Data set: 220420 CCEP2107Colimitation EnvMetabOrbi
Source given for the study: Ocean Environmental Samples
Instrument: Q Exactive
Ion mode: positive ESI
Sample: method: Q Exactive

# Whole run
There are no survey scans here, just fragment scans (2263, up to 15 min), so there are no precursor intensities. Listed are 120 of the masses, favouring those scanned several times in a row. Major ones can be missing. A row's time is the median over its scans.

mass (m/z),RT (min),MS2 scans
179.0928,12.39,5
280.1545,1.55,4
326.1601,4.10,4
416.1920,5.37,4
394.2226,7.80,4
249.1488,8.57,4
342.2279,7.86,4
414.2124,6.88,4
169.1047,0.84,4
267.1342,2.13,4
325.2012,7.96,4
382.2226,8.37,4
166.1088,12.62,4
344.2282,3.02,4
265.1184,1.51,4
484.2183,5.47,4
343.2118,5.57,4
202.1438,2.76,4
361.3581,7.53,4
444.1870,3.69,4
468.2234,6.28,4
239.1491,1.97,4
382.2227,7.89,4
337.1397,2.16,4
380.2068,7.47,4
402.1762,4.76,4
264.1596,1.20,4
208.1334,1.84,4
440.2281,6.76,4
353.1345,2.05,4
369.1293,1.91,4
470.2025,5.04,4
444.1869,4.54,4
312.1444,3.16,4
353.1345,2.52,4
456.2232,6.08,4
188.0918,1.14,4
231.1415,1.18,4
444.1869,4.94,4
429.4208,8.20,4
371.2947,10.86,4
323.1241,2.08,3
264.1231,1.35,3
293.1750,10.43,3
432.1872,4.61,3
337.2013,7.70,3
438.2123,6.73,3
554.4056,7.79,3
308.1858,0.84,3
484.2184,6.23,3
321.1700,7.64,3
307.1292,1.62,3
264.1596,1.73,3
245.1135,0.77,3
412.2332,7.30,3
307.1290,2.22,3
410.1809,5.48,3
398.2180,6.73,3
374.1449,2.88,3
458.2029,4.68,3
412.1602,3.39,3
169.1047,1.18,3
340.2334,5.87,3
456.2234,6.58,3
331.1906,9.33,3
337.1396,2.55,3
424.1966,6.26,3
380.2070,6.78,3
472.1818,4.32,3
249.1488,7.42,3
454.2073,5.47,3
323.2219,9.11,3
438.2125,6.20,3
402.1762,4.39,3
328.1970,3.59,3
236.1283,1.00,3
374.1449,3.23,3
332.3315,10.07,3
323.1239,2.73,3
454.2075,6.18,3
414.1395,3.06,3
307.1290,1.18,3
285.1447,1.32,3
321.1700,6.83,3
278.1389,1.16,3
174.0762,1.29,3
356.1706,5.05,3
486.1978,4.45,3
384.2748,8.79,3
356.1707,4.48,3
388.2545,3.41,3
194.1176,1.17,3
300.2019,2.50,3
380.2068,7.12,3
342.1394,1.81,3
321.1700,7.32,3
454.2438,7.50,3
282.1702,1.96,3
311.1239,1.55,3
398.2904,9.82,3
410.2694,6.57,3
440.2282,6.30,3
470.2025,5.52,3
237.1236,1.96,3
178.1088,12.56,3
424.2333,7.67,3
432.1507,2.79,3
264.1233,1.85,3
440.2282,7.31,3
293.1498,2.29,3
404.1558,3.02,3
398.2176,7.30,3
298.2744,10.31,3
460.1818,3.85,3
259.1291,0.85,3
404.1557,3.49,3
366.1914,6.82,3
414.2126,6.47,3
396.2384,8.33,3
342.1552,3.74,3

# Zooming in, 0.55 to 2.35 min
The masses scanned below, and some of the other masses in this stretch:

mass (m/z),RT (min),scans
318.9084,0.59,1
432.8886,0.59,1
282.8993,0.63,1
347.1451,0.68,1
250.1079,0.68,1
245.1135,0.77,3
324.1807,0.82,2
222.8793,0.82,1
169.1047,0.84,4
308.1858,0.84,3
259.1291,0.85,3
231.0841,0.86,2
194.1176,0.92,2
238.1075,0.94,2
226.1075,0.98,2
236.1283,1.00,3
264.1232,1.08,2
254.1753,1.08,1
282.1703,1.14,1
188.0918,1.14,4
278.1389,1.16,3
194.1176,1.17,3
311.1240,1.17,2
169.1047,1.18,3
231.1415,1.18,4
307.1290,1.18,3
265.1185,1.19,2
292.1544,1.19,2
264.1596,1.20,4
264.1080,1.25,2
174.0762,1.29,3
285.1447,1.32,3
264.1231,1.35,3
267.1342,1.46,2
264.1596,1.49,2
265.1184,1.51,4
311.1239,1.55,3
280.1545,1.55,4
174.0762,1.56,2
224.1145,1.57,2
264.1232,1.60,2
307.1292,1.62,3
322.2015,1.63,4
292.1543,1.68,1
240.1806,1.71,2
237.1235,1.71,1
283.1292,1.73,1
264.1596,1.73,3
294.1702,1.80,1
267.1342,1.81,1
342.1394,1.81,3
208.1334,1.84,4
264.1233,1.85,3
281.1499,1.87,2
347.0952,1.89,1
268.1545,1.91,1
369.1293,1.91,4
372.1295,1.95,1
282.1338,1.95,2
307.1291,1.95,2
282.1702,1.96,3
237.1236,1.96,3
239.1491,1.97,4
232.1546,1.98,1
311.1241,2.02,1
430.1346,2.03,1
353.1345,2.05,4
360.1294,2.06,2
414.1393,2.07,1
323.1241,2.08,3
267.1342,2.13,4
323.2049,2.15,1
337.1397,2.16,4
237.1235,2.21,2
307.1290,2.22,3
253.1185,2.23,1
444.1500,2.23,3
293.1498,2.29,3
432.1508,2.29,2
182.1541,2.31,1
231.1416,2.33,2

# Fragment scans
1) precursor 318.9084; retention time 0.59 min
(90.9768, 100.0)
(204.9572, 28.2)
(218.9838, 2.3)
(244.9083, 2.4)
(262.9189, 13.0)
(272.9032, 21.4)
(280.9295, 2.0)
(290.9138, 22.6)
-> Reads as inorganic or metal-containing ion.

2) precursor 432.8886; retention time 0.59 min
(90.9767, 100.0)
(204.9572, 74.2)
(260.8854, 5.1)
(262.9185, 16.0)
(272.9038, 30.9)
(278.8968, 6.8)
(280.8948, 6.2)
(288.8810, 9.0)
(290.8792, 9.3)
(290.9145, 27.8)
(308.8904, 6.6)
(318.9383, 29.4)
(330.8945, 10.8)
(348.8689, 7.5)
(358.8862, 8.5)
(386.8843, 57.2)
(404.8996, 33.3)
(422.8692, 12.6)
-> Reads as inorganic or metal-containing ion.

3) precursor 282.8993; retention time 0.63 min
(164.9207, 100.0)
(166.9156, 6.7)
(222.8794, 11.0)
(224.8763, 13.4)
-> Reads as inorganic or metal-containing ion.

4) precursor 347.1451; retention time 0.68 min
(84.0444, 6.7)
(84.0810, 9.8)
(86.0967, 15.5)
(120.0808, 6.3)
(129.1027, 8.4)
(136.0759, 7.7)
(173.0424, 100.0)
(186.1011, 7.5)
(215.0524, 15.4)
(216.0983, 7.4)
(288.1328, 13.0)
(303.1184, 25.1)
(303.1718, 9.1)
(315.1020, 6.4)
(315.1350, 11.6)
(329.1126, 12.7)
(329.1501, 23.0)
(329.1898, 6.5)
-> Composition C14H23N2O8+; not identified further. This scan alone may not settle the call.

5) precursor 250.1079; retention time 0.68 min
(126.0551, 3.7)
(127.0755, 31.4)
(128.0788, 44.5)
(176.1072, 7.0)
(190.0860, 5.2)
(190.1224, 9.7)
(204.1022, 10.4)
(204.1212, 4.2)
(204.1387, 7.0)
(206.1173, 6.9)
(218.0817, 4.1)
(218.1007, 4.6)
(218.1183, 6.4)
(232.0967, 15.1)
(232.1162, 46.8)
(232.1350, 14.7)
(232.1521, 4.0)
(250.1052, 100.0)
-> Tentative composition C13H16NO4+. Possibly formed in the source.

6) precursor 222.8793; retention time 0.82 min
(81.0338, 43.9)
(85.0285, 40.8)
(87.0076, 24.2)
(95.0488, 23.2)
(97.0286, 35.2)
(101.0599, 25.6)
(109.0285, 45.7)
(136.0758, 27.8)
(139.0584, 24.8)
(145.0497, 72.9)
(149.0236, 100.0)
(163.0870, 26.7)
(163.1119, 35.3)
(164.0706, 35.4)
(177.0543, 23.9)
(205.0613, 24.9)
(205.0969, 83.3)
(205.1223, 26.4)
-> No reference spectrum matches. Formula: undetermined.

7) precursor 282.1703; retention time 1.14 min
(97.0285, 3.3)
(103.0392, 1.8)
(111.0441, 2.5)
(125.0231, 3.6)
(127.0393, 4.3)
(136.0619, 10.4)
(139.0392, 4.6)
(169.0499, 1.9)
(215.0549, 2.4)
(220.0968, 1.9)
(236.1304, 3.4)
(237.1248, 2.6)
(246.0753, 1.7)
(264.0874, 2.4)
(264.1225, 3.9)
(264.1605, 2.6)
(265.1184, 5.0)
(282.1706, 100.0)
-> Tentative composition C15H24NO4+.

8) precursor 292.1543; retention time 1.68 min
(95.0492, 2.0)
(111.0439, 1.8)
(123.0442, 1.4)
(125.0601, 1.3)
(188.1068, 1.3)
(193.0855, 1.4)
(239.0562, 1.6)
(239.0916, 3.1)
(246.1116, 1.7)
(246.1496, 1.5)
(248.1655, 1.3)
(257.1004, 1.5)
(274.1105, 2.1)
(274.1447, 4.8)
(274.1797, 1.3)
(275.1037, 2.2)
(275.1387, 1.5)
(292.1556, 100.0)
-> Tentative composition C16H22NO4+.
Peak assignments: 292.1556 = precursor; 274.1447 = C16H20NO3+ (loss of H2O); 248.1655 = C15H22NO2+ (loss of CO2); 246.1496 = C15H20NO2+ (loss of CH2O2); 193.0855 = C11H13O3+ (loss of C5H9NO); 188.1068 = C12H14NO+; 125.0601 = C7H9O2+; 123.0442 = C7H7O2+; 111.0439 = C6H7O2+; 95.0492 = C6H7O+

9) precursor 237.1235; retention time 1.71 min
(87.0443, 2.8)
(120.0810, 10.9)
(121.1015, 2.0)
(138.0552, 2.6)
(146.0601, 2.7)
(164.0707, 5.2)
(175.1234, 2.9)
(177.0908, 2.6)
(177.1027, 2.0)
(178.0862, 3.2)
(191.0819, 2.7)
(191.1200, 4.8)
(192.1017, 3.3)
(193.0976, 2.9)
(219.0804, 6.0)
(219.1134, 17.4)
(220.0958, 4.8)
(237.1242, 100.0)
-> Likely formula C12H16N2O3 ([M+H]+, ion C12H17N2O3+).
Peak assignments: 237.1242 = precursor; 219.1134 = C12H15N2O2+ (loss of H2O); 193.0976 = C10H13N2O2+ (loss of C2H4O); 192.1017 = C11H14NO2+ (loss of CH3NO); 191.0819 = C10H11N2O2+ (loss of C2H6O); 178.0862 = C10H12NO2+ (loss of C2H5NO); 177.1027 = C10H13N2O+ (loss of C2H4O2); 177.0908 = C11H13O2+ (loss of CH4N2O); 175.1234 = C11H15N2+ (loss of CH2O3); 164.0707 = C9H10NO2+ (loss of C3H7NO); 146.0601 = C9H8NO+ (loss of C3H9NO2); 138.0552 = C7H8NO2+ (loss of C5H9NO); 121.1015 = C9H13+; 120.0810 = C8H10N+; 87.0443 = C4H7O2+

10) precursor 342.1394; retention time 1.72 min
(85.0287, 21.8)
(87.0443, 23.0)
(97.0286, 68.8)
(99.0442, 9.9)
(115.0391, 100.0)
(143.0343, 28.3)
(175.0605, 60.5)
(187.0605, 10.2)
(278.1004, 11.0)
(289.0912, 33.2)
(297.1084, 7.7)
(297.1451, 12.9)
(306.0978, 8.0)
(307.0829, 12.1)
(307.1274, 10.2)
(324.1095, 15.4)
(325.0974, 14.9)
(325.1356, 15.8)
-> Likely formula C12H20O10 ([M+NH4]+, ion C12H24NO10+). Likely class: Organooxygen compounds.
Peak assignments: 289.0912 = C12H17O8+ (loss of 2 H2O + NH3); 187.0605 = C8H11O5+; 175.0605 = C7H11O5+; 143.0343 = C6H7O4+; 115.0391 = C5H7O3+; 99.0442 = C5H7O2+; 97.0286 = C5H5O2+; 87.0443 = C4H7O2+; 85.0287 = C4H5O2+

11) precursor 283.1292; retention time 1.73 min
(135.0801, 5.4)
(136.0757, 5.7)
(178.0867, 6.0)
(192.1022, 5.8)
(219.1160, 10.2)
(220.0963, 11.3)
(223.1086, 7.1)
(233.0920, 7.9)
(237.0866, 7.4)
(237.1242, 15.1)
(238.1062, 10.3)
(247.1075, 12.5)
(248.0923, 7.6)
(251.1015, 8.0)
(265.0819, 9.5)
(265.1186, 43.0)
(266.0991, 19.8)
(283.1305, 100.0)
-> Composition C13H19N2O5+; not identified further.
Peak assignments: 283.1305 = precursor; 265.1186 = C13H17N2O4+ (loss of H2O); 248.0923 = C13H14NO4+ (loss of H2O + NH3); 247.1075 = C13H15N2O3+ (loss of 2 H2O); 237.1242 = C12H17N2O3+ (loss of CH2O2); 237.0866 = C11H13N2O4+ (loss of C2H6O); 233.0920 = C12H13N2O3+; 223.1086 = C11H15N2O3+ (loss of C2H4O2); 220.0963 = C12H14NO3+ (loss of CH5NO2); 192.1022 = C11H14NO2+ (loss of C2H5NO3); 178.0867 = C10H12NO2+; 136.0757 = C8H10NO+; 135.0801 = C9H11O+

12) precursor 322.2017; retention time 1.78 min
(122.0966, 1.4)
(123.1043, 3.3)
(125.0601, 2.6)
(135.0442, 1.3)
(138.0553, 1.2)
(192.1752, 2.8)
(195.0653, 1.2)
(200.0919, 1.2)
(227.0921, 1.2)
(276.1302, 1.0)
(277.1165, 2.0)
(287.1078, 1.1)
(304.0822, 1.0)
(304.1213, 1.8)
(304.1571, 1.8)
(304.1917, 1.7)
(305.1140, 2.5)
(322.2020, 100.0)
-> Composition C18H28NO4+; not identified further. This scan alone may not settle the call.
Peak assignments: 322.2020 = precursor; 304.1917 = C18H26NO3+ (loss of H2O); 200.0919 = C9H14NO4+; 195.0653 = C10H11O4+; 192.1752 = C13H22N+; 138.0553 = C7H8NO2+; 135.0442 = C8H7O2+; 125.0601 = C7H9O2+; 122.0966 = C8H12N+

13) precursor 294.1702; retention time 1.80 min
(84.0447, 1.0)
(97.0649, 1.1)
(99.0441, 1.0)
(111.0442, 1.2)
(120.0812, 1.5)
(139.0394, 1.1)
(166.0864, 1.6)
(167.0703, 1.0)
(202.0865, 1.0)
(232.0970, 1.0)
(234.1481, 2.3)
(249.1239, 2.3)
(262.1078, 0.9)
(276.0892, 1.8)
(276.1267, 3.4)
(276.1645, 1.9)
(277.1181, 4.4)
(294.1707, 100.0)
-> Tentative composition C16H24NO4+.
Peak assignments: 294.1707 = precursor; 232.0970 = C13H14NO3+; 167.0703 = C9H11O3+; 166.0864 = C9H12NO2+; 139.0394 = C7H7O3+; 120.0812 = C8H10N+; 111.0442 = C6H7O2+; 99.0441 = C5H7O2+; 97.0649 = C6H9O+; 84.0447 = C4H6NO+

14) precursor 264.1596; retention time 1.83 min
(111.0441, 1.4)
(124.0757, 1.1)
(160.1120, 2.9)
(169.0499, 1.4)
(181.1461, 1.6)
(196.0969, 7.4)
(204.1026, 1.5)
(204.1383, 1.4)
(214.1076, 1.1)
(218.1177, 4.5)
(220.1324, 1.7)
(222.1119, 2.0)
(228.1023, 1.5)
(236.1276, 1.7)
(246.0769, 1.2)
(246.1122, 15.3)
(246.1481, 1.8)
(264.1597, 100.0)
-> Tentative composition C15H22NO3+.
Peak assignments: 264.1597 = precursor; 236.1276 = C13H18NO3+ (loss of C2H4); 222.1119 = C12H16NO3+ (loss of C3H6); 218.1177 = C13H16NO2+ (loss of C2H6O); 204.1383 = C13H18NO+ (loss of C2H4O2); 204.1026 = C12H14NO2+ (loss of C3H8O); 196.0969 = C10H14NO3+ (loss of C5H8); 160.1120 = C11H14N+; 124.0757 = C7H10NO+; 111.0441 = C6H7O2+

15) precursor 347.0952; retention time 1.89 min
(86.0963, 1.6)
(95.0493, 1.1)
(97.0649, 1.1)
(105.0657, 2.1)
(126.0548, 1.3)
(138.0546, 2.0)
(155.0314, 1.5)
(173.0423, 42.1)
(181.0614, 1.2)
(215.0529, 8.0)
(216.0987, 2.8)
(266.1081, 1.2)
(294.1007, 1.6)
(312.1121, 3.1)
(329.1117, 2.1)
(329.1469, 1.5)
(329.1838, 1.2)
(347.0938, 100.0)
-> Comes out with scan 10, and the two masses fit one molecule, C12H20O10, as [M+NH4]+ there and [M+Na]+ here. That would make the ion C12H20NaO10+.
Peak assignments: 347.0938 = precursor; 215.0529 = C7H12NaO6+; 173.0423 = C5H10NaO5+

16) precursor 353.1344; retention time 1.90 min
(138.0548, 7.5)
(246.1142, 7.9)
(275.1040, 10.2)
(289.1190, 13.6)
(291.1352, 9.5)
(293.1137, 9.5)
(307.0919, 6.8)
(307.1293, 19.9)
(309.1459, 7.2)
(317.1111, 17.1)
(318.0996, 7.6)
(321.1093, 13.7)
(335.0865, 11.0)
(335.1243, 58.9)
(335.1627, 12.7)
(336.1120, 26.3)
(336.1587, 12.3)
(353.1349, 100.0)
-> Composition C16H21N2O7+; not identified further. This scan alone may not settle the call.
Peak assignments: 353.1349 = precursor; 335.1243 = C16H19N2O6+ (loss of H2O); 321.1093 = C15H17N2O6+ (loss of CH4O); 307.1293 = C15H19N2O5+ (loss of CH2O2); 307.0919 = C14H15N2O6+ (loss of C2H6O); 293.1137 = C14H17N2O5+ (loss of C2H4O2); 291.1352 = C15H19N2O4+ (loss of CH2O3); 289.1190 = C15H17N2O4+ (loss of CH2O2 + H2O); 275.1040 = C14H15N2O4+ (loss of C2H6O3); 138.0548 = C7H8NO2+

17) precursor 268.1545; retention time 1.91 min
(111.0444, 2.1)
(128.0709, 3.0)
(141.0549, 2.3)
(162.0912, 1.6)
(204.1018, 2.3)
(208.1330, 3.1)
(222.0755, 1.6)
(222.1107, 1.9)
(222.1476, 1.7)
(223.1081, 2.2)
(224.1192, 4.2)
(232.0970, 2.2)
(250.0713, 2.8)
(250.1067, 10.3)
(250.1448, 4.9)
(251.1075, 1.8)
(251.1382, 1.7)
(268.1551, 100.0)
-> Likely formula C14H21NO4 ([M+H]+, ion C14H22NO4+).

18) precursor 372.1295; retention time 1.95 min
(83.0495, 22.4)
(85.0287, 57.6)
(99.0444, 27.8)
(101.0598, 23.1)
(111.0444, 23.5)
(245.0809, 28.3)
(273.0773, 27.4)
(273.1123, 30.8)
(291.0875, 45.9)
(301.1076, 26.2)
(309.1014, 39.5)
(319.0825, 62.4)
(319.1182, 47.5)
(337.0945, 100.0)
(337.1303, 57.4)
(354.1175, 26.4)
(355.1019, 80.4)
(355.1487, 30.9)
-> Composition C16H22NO9+; not identified further.
Peak assignments: 355.1019 = C16H19O9+ (loss of NH3); 319.0825 = C16H15O7+ (loss of 2 H2O + NH3); 291.0875 = C15H15O6+; 245.0809 = C14H13O4+; 111.0444 = C6H7O2+; 101.0598 = C5H9O2+; 99.0444 = C5H7O2+; 85.0287 = C4H5O2+; 83.0495 = C5H7O+

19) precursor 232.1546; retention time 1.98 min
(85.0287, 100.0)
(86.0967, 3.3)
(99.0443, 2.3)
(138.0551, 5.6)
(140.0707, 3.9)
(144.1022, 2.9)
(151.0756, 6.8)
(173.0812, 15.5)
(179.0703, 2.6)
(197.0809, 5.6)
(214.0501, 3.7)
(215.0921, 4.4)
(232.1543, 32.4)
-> Level 3: CAR 4:0 | C11H21NO4 | [M+H]+.
Peak assignments: 232.1543 = precursor; 173.0812 = C8H13O4+ (loss of C3H9N); 151.0756 = C9H11O2+; 85.0287 = C4H5O2+

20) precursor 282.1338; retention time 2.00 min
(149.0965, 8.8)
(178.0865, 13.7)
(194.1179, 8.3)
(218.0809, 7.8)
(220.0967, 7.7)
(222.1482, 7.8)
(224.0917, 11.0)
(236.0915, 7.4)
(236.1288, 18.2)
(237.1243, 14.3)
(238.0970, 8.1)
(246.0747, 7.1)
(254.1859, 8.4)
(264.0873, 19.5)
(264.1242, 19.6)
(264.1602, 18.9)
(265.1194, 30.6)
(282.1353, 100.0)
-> Tentative composition C14H20NO5+.
Peak assignments: 282.1353 = precursor; 264.1242 = C14H18NO4+ (loss of H2O); 236.1288 = C13H18NO3+ (loss of CH2O2); 236.0915 = C12H14NO4+ (loss of C2H6O); 224.0917 = C11H14NO4+ (loss of C3H6O); 220.0967 = C12H14NO3+ (loss of C2H6O2); 218.0809 = C12H12NO3+; 194.1179 = C11H16NO2+ (loss of C3H4O3); 178.0865 = C10H12NO2+; 149.0965 = C10H13O+

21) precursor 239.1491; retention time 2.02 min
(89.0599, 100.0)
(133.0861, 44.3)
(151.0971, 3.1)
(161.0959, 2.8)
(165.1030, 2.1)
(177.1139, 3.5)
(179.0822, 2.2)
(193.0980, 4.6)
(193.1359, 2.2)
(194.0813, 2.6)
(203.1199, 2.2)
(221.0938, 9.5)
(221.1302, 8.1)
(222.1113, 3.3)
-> [M+H]+ of C10H22O6, probably pentaethylene glycol, OCCOCCOCCOCCOCCO. Likely class: Organooxygen compounds.
Peak assignments: 133.0861 = C6H13O3+; 89.0599 = C4H9O2+
Possible structures for C10H22O6 [M+H]+ (probability): pentaethylene glycol, OCCOCCOCCOCCOCCO, p=77%; other, p=23%

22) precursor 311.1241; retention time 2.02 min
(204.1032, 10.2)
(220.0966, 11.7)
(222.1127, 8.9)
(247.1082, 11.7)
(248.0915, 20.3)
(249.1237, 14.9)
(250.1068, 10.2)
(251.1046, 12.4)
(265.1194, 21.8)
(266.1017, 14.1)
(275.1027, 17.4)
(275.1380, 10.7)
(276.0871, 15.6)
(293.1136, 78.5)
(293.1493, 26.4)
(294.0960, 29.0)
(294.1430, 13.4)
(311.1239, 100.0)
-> Likely formula C14H18N2O6 ([M+H]+, ion C14H19N2O6+).
Peak assignments: 311.1239 = precursor; 293.1136 = C14H17N2O5+ (loss of H2O); 276.0871 = C14H14NO5+ (loss of H2O + NH3); 275.1027 = C14H15N2O4+ (loss of 2 H2O); 266.1017 = C13H16NO5+ (loss of CH3NO); 265.1194 = C13H17N2O4+ (loss of CH2O2); 250.1068 = C13H16NO4+ (loss of CH3NO2); 249.1237 = C13H17N2O3+ (loss of CH2O3); 248.0915 = C13H14NO4+ (loss of CH5NO2); 247.1082 = C13H15N2O3+ (loss of CH2O2 + H2O); 222.1127 = C12H16NO3+ (loss of C2H3NO3); 220.0966 = C12H14NO3+ (loss of C2H5NO3)

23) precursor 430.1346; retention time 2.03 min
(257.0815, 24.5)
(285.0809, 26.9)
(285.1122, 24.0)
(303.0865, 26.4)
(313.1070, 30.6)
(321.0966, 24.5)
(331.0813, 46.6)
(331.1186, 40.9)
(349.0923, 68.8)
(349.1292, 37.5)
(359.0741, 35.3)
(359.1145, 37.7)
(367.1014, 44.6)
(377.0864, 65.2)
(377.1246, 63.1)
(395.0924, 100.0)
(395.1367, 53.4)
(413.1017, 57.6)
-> Likely formula C18H20O11 ([M+NH4]+, ion C18H24NO11+).
Peak assignments: 377.0864 = C18H17O9+ (loss of 2 H2O + NH3); 349.0923 = C17H17O8+; 331.0813 = C17H15O7+; 321.0966 = C16H17O7+; 303.0865 = C16H15O6+; 285.1122 = C17H17O4+; 257.0815 = C15H13O4+

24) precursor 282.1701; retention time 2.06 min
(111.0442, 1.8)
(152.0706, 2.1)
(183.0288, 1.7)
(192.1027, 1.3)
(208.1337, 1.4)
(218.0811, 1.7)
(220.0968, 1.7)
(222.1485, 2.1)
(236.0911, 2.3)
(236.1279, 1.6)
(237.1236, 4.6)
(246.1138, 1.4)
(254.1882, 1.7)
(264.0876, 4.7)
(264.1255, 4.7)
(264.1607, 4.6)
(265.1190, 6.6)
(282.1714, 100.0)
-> Likely formula C15H23NO4 ([M+H]+, ion C15H24NO4+).

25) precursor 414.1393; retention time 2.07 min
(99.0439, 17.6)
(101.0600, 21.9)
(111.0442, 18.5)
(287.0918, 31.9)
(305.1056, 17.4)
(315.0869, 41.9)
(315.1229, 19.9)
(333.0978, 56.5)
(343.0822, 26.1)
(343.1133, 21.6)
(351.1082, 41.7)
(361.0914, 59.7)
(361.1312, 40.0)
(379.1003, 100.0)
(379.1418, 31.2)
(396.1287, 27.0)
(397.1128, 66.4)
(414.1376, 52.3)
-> Composition C18H24NO10+; not identified further.
Peak assignments: 414.1376 = precursor; 397.1128 = C18H21O10+ (loss of NH3); 396.1287 = C18H22NO9+ (loss of H2O); 361.0914 = C18H17O8+ (loss of 2 H2O + NH3); 351.1082 = C17H19O8+ (loss of CH5NO2); 343.0822 = C18H15O7+; 333.0978 = C17H17O7+; 315.0869 = C17H15O6+; 287.0918 = C16H15O5+; 111.0442 = C6H7O2+; 101.0600 = C5H9O2+; 99.0439 = C5H7O2+

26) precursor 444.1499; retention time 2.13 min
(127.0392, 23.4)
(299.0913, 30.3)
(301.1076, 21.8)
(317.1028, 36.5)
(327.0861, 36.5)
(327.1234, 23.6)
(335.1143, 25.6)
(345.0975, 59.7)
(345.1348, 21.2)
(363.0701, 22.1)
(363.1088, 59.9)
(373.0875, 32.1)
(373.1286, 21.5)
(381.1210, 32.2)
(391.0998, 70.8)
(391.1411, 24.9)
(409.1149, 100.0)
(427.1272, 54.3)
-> Likely formula C19H22O11 ([M+NH4]+, ion C19H26NO11+).
Peak assignments: 363.1088 = C18H19O8+; 345.0975 = C18H17O7+; 327.0861 = C18H15O6+; 317.1028 = C17H17O6+; 301.1076 = C17H17O5+; 299.0913 = C17H15O5+; 127.0392 = C6H7O3+

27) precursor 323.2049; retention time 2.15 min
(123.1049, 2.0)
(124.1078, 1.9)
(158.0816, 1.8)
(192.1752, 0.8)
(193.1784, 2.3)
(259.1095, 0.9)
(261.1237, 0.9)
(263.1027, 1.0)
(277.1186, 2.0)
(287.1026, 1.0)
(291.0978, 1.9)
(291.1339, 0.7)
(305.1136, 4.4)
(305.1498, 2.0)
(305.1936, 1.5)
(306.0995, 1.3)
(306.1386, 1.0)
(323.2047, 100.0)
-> Tentative composition C18H28NO4+. What was isolated is the M+1 isotope of that ion.

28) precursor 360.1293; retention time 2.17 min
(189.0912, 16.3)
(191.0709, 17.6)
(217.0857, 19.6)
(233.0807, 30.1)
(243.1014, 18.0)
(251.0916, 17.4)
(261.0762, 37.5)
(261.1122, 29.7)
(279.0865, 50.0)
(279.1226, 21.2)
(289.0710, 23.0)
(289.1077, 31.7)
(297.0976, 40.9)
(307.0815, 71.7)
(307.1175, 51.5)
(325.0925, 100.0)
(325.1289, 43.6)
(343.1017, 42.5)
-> Likely formula C15H18O9 ([M+NH4]+, ion C15H22NO9+).
Peak assignments: 325.0925 = C15H17O8+ (loss of H2O + NH3); 307.0815 = C15H15O7+ (loss of 2 H2O + NH3); 297.0976 = C14H17O7+ (loss of CH5NO2); 289.0710 = C15H13O6+; 279.0865 = C14H15O6+; 261.0762 = C14H13O5+; 251.0916 = C13H15O5+; 233.0807 = C13H13O4+; 217.0857 = C13H13O3+; 191.0709 = C11H11O3+; 189.0912 = C12H13O2+

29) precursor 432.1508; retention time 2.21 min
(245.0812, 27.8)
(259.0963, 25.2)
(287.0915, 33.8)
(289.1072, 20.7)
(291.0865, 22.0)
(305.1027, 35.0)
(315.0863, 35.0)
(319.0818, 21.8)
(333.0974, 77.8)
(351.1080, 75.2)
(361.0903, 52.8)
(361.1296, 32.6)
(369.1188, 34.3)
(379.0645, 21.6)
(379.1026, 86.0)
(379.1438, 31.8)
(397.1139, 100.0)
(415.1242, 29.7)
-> Likely formula C18H22O11 ([M+NH4]+, ion C18H26NO11+).
Peak assignments: 415.1242 = C18H23O11+ (loss of NH3); 397.1139 = C18H21O10+ (loss of H2O + NH3); 379.1026 = C18H19O9+ (loss of 2 H2O + NH3); 369.1188 = C17H21O9+ (loss of CH5NO2); 351.1080 = C17H19O8+; 333.0974 = C17H17O7+; 319.0818 = C16H15O7+; 315.0863 = C17H15O6+; 305.1027 = C16H17O6+; 291.0865 = C15H15O6+; 289.1072 = C16H17O5+; 287.0915 = C16H15O5+; 259.0963 = C15H15O4+

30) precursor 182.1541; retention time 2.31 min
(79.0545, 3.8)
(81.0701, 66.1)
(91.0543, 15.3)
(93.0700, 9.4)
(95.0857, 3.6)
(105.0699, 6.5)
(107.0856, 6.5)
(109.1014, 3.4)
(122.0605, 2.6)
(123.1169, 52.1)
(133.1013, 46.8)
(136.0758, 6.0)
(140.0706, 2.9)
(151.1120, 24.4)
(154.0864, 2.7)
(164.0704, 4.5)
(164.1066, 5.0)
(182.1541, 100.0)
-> Composition C11H20NO+; not identified further.
Peak assignments: 182.1541 = precursor; 151.1120 = C10H15O+ (loss of CH5N); 133.1013 = C10H13+; 123.1169 = C9H15+ (loss of C2H5NO); 109.1014 = C8H13+ (loss of C3H7NO); 107.0856 = C8H11+ (loss of C3H9NO); 105.0699 = C8H9+; 95.0857 = C7H11+ (loss of C4H9NO); 93.0700 = C7H9+ (loss of C4H11NO); 91.0543 = C7H7+; 81.0701 = C6H9+; 79.0545 = C6H7+

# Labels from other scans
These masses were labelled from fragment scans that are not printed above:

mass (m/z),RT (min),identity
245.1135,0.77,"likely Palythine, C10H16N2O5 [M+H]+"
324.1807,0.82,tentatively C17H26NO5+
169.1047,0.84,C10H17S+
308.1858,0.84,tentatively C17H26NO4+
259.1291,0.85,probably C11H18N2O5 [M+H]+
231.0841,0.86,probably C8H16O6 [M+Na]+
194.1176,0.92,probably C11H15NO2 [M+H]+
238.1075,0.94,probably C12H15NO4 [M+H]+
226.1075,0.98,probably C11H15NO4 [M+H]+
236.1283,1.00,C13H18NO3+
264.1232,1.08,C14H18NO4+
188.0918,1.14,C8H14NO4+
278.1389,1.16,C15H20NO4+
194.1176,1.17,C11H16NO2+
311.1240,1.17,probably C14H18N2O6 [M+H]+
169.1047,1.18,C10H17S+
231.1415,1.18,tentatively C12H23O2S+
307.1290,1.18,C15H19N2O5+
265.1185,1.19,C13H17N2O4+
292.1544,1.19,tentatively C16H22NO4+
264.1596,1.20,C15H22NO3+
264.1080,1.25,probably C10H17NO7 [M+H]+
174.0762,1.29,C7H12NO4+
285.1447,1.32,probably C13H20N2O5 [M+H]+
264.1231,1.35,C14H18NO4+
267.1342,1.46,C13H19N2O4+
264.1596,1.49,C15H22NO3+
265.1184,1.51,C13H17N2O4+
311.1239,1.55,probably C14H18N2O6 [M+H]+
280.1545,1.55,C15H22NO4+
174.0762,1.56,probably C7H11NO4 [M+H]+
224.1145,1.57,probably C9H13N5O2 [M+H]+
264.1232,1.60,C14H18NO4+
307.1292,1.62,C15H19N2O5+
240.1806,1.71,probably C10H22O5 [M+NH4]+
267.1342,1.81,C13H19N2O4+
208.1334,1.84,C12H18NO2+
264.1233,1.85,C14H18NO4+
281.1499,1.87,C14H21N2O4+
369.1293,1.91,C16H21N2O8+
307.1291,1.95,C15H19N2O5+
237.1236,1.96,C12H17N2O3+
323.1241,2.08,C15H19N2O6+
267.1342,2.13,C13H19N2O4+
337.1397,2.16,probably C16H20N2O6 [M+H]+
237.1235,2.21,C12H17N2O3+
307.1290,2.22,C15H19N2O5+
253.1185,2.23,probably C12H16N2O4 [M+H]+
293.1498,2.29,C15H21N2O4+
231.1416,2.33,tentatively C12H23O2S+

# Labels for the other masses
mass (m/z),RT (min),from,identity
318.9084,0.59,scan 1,probably an inorganic or metal-containing ion
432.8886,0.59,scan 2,probably an inorganic or metal-containing ion
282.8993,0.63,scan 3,probably an inorganic or metal-containing ion
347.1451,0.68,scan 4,probably C14H23N2O8+
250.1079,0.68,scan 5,tentatively C13H16NO4+
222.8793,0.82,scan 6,no label
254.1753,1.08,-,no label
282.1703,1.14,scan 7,tentatively C15H24NO4+
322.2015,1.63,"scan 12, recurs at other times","probably C18H28NO4+ (perhaps background, or a peak's tail)"
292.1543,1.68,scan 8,tentatively C16H22NO4+
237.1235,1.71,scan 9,probably C12H16N2O3 [M+H]+
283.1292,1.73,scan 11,C13H19N2O5+
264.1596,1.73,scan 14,tentatively C15H22NO3+
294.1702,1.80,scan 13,tentatively C16H24NO4+
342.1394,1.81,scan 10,probably C12H20O10 [M+NH4]+
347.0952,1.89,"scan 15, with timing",probably [M+Na]+ of the molecule that gives 342.1394 (C12H20O10)
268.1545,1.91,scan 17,probably C14H21NO4 [M+H]+
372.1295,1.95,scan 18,C16H22NO9+
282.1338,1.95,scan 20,tentatively C14H20NO5+
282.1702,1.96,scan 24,probably C15H23NO4 [M+H]+
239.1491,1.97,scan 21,"likely pentaethylene glycol, C10H22O6 [M+H]+, usually a lab contaminant"
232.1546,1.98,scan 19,"CAR 4:0, C11H21NO4 [M+H]+"
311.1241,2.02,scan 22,probably C14H18N2O6 [M+H]+
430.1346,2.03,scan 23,probably C18H20O11 [M+NH4]+
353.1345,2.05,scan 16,probably C16H21N2O7+
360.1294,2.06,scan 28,probably C15H18O9 [M+NH4]+
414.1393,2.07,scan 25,C18H24NO10+
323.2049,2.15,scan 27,perhaps an isotope peak of C18H28NO4+
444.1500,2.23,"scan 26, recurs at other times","probably C19H22O11 [M+NH4]+ (perhaps background, or a peak's tail)"
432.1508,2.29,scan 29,probably C18H22O11 [M+NH4]+
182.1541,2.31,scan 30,C11H20NO+

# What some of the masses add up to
- At 1.81 min, 2 masses probably come from one molecule, C12H20O10: 342.1394 [M+NH4]+ and 347.0952 [M+Na]+.